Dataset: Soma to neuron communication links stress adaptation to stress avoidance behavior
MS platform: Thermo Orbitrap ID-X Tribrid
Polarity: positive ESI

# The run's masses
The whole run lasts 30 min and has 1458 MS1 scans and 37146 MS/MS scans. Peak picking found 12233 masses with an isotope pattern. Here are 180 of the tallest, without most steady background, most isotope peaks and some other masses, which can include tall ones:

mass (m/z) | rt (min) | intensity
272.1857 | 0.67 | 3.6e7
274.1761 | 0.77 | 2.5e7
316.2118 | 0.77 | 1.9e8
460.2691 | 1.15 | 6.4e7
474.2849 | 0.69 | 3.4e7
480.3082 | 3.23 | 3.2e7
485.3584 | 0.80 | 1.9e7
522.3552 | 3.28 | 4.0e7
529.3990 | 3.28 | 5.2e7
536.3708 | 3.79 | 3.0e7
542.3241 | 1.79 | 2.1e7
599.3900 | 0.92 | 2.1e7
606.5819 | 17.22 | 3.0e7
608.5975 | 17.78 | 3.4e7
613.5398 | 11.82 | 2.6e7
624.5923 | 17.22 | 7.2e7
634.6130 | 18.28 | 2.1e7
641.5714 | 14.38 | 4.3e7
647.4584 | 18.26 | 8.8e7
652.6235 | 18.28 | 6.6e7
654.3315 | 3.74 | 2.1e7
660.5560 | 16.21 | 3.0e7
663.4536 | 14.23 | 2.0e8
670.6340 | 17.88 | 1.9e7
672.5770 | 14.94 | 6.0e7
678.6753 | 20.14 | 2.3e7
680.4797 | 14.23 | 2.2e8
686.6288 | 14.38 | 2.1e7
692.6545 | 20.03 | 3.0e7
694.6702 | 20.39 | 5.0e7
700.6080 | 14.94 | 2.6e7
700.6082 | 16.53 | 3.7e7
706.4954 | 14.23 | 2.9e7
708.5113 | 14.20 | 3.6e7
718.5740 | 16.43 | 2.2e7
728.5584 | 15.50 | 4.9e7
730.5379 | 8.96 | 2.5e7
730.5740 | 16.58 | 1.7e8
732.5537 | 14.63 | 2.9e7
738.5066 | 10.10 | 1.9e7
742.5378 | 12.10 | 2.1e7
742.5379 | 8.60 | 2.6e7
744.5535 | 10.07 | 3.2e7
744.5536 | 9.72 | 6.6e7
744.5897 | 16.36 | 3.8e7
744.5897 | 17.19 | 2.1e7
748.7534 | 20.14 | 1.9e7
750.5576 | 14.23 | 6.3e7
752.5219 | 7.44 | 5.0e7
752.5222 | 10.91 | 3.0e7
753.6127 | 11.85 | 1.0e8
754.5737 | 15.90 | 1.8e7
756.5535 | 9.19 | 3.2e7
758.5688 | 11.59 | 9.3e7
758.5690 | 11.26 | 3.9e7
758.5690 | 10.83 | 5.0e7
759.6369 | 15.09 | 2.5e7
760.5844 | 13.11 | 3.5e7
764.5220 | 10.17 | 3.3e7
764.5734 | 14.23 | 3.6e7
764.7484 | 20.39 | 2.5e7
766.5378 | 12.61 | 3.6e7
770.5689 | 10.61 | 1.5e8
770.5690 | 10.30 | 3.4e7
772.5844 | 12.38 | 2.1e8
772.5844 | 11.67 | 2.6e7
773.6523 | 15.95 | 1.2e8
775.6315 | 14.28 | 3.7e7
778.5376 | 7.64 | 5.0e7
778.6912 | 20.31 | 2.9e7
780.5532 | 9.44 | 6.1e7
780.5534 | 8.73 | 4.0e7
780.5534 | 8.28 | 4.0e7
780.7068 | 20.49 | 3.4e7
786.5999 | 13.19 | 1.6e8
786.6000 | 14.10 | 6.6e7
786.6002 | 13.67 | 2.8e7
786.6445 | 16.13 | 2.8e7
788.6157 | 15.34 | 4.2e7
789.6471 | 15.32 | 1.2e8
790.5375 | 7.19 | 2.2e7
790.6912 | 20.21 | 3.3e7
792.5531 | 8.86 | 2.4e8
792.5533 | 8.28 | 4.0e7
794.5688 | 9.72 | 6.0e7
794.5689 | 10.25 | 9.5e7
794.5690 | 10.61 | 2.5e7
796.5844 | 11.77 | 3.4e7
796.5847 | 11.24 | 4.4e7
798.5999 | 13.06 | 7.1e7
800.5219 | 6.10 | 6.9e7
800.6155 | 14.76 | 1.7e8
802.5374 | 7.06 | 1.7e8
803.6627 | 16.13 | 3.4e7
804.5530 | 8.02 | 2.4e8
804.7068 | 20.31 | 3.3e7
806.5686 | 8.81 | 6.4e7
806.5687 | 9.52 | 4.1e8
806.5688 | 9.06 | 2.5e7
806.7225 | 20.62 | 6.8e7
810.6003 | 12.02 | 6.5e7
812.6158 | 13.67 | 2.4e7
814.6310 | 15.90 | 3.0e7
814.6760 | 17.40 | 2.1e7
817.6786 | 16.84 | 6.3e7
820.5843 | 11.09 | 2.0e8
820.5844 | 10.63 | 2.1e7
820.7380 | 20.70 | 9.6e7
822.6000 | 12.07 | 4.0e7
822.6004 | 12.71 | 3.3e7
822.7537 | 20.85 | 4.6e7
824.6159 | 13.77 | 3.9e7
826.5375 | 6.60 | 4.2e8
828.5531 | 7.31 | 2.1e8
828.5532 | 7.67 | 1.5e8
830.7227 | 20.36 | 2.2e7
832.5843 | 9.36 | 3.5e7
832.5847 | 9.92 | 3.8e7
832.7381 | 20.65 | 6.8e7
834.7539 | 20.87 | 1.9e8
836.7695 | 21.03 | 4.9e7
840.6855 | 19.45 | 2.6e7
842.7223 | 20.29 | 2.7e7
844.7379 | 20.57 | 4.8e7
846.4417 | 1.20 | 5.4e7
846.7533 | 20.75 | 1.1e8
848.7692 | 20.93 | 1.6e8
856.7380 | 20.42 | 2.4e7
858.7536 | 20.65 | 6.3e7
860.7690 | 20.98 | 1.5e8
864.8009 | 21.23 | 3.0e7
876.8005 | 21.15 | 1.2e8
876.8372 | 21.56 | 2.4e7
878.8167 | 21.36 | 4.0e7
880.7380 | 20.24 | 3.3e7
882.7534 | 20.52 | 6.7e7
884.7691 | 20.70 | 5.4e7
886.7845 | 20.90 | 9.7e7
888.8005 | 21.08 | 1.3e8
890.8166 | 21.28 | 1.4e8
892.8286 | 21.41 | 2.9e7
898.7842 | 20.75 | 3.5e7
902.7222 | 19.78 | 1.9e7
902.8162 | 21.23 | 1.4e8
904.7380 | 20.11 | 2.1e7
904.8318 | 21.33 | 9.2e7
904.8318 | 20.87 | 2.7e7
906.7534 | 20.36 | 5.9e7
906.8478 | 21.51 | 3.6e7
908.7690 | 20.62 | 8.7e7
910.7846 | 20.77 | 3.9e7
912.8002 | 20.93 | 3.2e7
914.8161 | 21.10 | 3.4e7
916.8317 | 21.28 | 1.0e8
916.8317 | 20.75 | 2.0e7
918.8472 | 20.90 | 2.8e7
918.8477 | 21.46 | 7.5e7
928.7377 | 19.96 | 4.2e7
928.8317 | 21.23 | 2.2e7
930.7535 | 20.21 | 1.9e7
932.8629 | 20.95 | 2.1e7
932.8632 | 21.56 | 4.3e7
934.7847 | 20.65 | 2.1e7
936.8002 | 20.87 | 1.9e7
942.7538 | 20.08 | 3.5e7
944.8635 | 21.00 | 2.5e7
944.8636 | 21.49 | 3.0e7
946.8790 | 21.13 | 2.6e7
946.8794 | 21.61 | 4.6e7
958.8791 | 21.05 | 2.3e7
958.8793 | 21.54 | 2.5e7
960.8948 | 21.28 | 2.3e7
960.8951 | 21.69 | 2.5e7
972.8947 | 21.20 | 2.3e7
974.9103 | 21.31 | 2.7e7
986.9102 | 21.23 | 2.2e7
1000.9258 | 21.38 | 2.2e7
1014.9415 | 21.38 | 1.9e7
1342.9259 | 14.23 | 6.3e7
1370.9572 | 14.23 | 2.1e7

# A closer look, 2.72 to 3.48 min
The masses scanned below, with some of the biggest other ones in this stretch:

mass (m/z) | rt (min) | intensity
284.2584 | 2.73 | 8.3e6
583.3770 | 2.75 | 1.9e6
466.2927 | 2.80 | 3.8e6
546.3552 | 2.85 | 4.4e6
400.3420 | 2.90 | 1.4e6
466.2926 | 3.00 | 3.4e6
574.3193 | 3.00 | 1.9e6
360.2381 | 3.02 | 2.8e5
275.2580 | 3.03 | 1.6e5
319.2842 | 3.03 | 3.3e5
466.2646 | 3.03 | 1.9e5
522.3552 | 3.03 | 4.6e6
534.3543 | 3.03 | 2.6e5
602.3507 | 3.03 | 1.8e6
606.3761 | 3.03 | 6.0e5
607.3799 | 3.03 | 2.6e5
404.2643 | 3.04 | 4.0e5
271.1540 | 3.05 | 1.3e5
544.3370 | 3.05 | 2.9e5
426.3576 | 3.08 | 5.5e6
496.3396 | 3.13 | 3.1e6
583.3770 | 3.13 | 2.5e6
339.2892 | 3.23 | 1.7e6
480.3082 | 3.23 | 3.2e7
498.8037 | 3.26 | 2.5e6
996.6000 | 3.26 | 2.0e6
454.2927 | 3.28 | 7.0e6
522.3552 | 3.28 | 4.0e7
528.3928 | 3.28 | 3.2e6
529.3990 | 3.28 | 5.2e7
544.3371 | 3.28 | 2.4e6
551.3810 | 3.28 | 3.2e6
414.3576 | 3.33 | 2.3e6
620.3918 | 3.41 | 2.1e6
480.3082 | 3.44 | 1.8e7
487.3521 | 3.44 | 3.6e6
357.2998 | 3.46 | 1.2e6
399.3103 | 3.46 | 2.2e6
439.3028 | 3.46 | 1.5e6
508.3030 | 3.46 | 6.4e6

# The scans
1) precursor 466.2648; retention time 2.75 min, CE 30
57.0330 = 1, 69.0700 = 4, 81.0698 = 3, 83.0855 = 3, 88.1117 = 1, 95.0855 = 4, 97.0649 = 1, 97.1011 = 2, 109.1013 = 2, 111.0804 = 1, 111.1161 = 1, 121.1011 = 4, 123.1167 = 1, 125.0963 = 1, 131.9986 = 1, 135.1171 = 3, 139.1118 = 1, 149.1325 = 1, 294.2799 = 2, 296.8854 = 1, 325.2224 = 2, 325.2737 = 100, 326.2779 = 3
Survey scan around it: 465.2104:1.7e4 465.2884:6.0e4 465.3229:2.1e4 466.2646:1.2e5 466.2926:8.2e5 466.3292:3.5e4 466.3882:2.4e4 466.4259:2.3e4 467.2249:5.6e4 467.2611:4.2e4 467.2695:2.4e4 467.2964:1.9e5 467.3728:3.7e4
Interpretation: Candidate ion formulas, none certain: C21H40NO10+ 0.85. The spectrum may be mixed.

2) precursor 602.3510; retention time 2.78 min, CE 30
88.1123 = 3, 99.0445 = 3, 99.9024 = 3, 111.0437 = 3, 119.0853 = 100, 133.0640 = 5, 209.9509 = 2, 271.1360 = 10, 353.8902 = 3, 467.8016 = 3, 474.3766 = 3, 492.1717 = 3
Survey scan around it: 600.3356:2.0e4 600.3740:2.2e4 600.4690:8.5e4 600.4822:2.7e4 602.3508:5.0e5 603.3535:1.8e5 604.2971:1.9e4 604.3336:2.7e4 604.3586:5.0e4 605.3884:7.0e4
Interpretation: Candidate ion formulas, none certain: C34H52NO6S+ 0.23. Fragments with one fitting formula: 119.0853 C9H11+.

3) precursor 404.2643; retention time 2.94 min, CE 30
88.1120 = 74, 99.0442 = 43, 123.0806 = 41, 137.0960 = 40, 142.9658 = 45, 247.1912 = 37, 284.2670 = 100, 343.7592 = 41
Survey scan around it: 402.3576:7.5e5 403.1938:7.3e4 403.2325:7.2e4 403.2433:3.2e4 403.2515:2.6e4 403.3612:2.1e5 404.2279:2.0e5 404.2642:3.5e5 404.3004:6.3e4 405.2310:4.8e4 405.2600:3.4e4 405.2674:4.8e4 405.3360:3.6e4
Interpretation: Tentative composition C20H38NO7+. This scan alone may not settle the call. The spectrum may be mixed.

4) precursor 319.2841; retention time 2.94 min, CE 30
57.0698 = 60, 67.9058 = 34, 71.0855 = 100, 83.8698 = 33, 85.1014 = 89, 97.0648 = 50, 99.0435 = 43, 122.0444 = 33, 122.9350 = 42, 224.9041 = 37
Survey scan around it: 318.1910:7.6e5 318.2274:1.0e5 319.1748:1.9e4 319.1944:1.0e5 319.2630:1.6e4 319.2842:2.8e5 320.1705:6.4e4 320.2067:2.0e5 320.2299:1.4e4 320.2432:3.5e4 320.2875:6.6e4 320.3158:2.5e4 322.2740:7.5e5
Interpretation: Composition C18H39O4+; not identified further.
Fragment ions: 57.0698 C4H9+ | 71.0855 C5H11+ | 85.1014 C6H13+ | 97.0648 C6H9O+ | 99.0435 C5H7O2+

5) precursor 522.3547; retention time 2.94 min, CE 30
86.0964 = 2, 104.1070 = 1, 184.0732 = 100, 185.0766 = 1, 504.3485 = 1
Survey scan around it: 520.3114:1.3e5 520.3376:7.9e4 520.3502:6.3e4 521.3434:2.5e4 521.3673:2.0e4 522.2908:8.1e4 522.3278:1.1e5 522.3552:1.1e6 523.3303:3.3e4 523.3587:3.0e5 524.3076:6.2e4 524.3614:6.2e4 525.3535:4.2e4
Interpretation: Composition C26H53NO7P+; not identified further.
Fragment ions: 184.0732 C5H15NO4P+

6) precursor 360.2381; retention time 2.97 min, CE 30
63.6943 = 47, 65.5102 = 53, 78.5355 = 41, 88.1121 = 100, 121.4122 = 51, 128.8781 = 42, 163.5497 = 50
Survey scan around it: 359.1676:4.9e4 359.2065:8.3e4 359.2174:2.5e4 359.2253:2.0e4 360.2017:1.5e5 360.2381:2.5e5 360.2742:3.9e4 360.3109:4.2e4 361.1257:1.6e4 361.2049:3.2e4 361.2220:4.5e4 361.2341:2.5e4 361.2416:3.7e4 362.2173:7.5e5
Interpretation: Tentative composition C18H34NO6+. This scan alone may not settle the call. Much of the strong signal is not assigned to this ion.

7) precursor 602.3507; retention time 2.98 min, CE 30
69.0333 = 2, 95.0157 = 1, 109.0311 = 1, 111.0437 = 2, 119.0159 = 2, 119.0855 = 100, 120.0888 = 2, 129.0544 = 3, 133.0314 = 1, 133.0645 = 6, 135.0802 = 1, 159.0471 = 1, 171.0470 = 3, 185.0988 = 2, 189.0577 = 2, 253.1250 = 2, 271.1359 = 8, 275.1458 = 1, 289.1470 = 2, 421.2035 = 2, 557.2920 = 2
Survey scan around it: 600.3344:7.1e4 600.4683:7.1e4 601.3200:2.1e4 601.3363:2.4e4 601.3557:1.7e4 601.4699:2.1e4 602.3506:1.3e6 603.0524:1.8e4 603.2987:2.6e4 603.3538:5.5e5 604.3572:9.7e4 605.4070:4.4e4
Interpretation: Candidate ion formulas, none certain: C34H52NO6S+ 0.82. Assuming C34H52NO6S+: fragments: 271.1359 C14H23O3S+, 133.0645 C9H9O+, 119.0855 C9H11+.

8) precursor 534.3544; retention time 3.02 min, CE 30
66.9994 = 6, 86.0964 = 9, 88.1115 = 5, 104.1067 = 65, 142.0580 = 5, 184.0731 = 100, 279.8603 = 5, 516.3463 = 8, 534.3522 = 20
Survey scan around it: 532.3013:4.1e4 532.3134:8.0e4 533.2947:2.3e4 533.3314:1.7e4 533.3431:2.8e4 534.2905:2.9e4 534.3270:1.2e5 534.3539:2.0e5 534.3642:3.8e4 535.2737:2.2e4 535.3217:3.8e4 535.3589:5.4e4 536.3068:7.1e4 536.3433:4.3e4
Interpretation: Lipid: LPC 19:2 (C27H52NO7P, [M+H]+).
Fragment ions: 86.0964 C5H12N+ | 88.1115 C5H14N+ | 104.1067 C5H14NO+ | 184.0731 C5H15NO4P+ | 534.3522 C27H53NO7P+ (precursor)

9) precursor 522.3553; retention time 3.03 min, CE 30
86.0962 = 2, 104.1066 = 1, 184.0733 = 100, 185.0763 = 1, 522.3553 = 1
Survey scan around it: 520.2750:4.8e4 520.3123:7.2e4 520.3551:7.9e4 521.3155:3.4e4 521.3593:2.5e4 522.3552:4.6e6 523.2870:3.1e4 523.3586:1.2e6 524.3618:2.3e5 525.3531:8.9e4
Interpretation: Composition C26H53NO7P+; not identified further.
Fragment ions: 184.0733 C5H15NO4P+ | 522.3553 C26H53NO7P+ (precursor)

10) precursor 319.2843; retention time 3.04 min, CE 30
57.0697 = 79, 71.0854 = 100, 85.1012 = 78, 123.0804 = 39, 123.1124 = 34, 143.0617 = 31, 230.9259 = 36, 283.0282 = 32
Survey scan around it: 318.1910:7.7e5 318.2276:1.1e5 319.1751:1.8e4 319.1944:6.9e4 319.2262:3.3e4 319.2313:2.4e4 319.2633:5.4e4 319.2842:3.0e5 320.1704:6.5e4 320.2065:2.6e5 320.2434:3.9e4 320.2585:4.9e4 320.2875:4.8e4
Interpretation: Composition C18H39O4+; not identified further.
Fragment ions: 57.0697 C4H9+ | 71.0854 C5H11+ | 85.1012 C6H13+ | 123.0804 C8H11O+
Chance of each structure for C18H38O4 [M+H]+: Triethylene Glycol Monododecyl Ether, CCCCCCCCCCCCOCCOCCOCCO, p=11% | not listed, p=89%

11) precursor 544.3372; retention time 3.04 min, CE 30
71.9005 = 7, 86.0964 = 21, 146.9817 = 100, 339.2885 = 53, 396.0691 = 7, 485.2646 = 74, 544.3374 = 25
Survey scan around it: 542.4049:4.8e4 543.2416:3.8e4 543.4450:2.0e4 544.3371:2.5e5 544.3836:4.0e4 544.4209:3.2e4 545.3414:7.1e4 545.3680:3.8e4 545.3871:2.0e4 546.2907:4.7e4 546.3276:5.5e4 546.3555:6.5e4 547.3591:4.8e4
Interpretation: Likely formula C26H52NO7P ([M+Na]+, ion C26H52NNaO7P+). Likely class: Glycerophospholipids.
Fragment ions: 86.0964 C5H12N+ | 146.9817 C2H5NaO4P+ | 339.2885 C21H39O3+ | 544.3374 C26H52NNaO7P+ (precursor)

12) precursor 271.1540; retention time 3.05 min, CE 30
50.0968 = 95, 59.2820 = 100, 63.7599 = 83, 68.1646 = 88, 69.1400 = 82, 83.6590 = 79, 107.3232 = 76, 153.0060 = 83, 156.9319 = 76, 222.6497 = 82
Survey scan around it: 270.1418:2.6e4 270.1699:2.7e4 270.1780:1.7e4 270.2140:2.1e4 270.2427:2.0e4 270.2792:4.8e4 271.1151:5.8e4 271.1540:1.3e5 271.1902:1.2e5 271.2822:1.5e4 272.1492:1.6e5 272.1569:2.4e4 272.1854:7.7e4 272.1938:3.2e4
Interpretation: Tentative composition C14H23O5+. This ion alone may not settle the call. Much of the strong signal is not assigned to this ion. The spectrum may be mixed.

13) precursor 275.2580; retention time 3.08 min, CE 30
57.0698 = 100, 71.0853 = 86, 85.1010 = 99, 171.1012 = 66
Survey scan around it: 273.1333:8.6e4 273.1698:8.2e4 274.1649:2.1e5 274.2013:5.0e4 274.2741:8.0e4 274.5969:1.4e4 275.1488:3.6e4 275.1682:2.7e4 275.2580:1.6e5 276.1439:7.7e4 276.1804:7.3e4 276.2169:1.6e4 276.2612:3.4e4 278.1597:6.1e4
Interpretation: Likely formula C16H34O3 ([M+H]+, ion C16H35O3+).
Fragment ions: 57.0698 C4H9+ | 71.0853 C5H11+ | 85.1010 C6H13+
Chance of each structure for C16H34O3 [M+H]+: 2-(2-dodecoxyethoxy)ethanol, CCCCCCCCCCCCOCCOCCO, p=16% | not listed, p=84%

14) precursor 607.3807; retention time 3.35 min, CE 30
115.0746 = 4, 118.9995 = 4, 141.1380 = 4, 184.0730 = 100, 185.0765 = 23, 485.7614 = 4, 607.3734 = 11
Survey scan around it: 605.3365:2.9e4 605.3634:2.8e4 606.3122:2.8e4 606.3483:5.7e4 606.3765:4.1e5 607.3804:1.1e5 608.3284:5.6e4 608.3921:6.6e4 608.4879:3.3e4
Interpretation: Tentative composition C30H57NO9P+. Likely class: Glycerophospholipids. What was isolated is the M+1 isotope of that ion.

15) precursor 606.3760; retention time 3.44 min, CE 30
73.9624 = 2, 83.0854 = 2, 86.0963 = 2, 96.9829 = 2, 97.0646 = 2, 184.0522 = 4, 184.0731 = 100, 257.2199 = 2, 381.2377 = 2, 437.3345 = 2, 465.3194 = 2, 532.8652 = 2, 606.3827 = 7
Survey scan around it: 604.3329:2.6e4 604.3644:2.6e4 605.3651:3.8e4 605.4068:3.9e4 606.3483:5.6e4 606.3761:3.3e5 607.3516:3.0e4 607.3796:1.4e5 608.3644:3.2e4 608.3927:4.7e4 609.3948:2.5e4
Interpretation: Probably PC 22:2;O, C30H56NO9P, as [M+H]+.
Fragment ions: 184.0731 C5H15NO4P+

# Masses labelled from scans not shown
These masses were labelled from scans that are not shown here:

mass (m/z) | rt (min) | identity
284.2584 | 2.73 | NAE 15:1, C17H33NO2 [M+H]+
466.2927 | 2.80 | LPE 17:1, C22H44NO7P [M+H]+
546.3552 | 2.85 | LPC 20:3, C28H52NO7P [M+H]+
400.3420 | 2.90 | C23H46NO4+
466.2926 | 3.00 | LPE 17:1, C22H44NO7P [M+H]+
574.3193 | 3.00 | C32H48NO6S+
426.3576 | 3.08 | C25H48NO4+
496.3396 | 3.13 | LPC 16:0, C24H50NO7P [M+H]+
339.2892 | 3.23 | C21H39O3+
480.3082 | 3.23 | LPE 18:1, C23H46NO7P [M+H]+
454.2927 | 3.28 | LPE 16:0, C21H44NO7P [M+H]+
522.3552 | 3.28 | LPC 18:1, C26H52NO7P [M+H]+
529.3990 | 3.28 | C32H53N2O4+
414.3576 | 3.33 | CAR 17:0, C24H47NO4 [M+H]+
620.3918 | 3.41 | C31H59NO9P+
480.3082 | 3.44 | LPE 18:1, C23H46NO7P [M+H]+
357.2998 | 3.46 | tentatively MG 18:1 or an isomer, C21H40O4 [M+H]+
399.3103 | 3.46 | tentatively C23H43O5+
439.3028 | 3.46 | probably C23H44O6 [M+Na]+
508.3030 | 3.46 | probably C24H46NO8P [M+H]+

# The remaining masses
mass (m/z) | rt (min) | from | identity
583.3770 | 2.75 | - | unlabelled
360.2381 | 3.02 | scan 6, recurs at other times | tentatively C18H34NO6+ (the spectrum may be mixed) (perhaps background, or a peak's tail)
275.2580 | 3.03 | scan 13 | probably C16H34O3 [M+H]+
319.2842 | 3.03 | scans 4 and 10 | C18H39O4+
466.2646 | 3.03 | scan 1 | unlabelled
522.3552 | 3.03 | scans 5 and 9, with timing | probably [M+H]+ of the molecule that gives 544.3370 (C26H52NO7P)
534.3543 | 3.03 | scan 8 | LPC 19:2, C27H52NO7P [M+H]+
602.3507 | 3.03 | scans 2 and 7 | unlabelled
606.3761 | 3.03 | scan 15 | likely PC 22:2;O, C30H56NO9P [M+H]+
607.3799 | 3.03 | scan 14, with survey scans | probably an isotope peak of 606.3761
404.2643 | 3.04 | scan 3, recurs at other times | tentatively C20H38NO7+ (the spectrum may be mixed) (perhaps background, or a peak's tail)
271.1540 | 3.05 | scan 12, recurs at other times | tentatively C14H23O5+ (the spectrum may be mixed) (perhaps background, or a peak's tail)
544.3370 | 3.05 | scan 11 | probably C26H52NO7P [M+Na]+
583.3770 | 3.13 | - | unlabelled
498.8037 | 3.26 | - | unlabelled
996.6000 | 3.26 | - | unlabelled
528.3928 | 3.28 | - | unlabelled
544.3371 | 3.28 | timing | probably [M+Na]+ of the molecule that gives 522.3552 (LPC 18:1)
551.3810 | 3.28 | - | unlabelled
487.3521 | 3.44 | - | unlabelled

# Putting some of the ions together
- At 3.05 min, 2 masses probably come from one molecule, C26H52NO7P: 544.3370 [M+Na]+ and 522.3552 [M+H]+.
- At 3.28 min, 2 masses probably come from one molecule, LPC 18:1 (C26H52NO7P): 522.3552 [M+H]+ and 544.3371 [M+Na]+.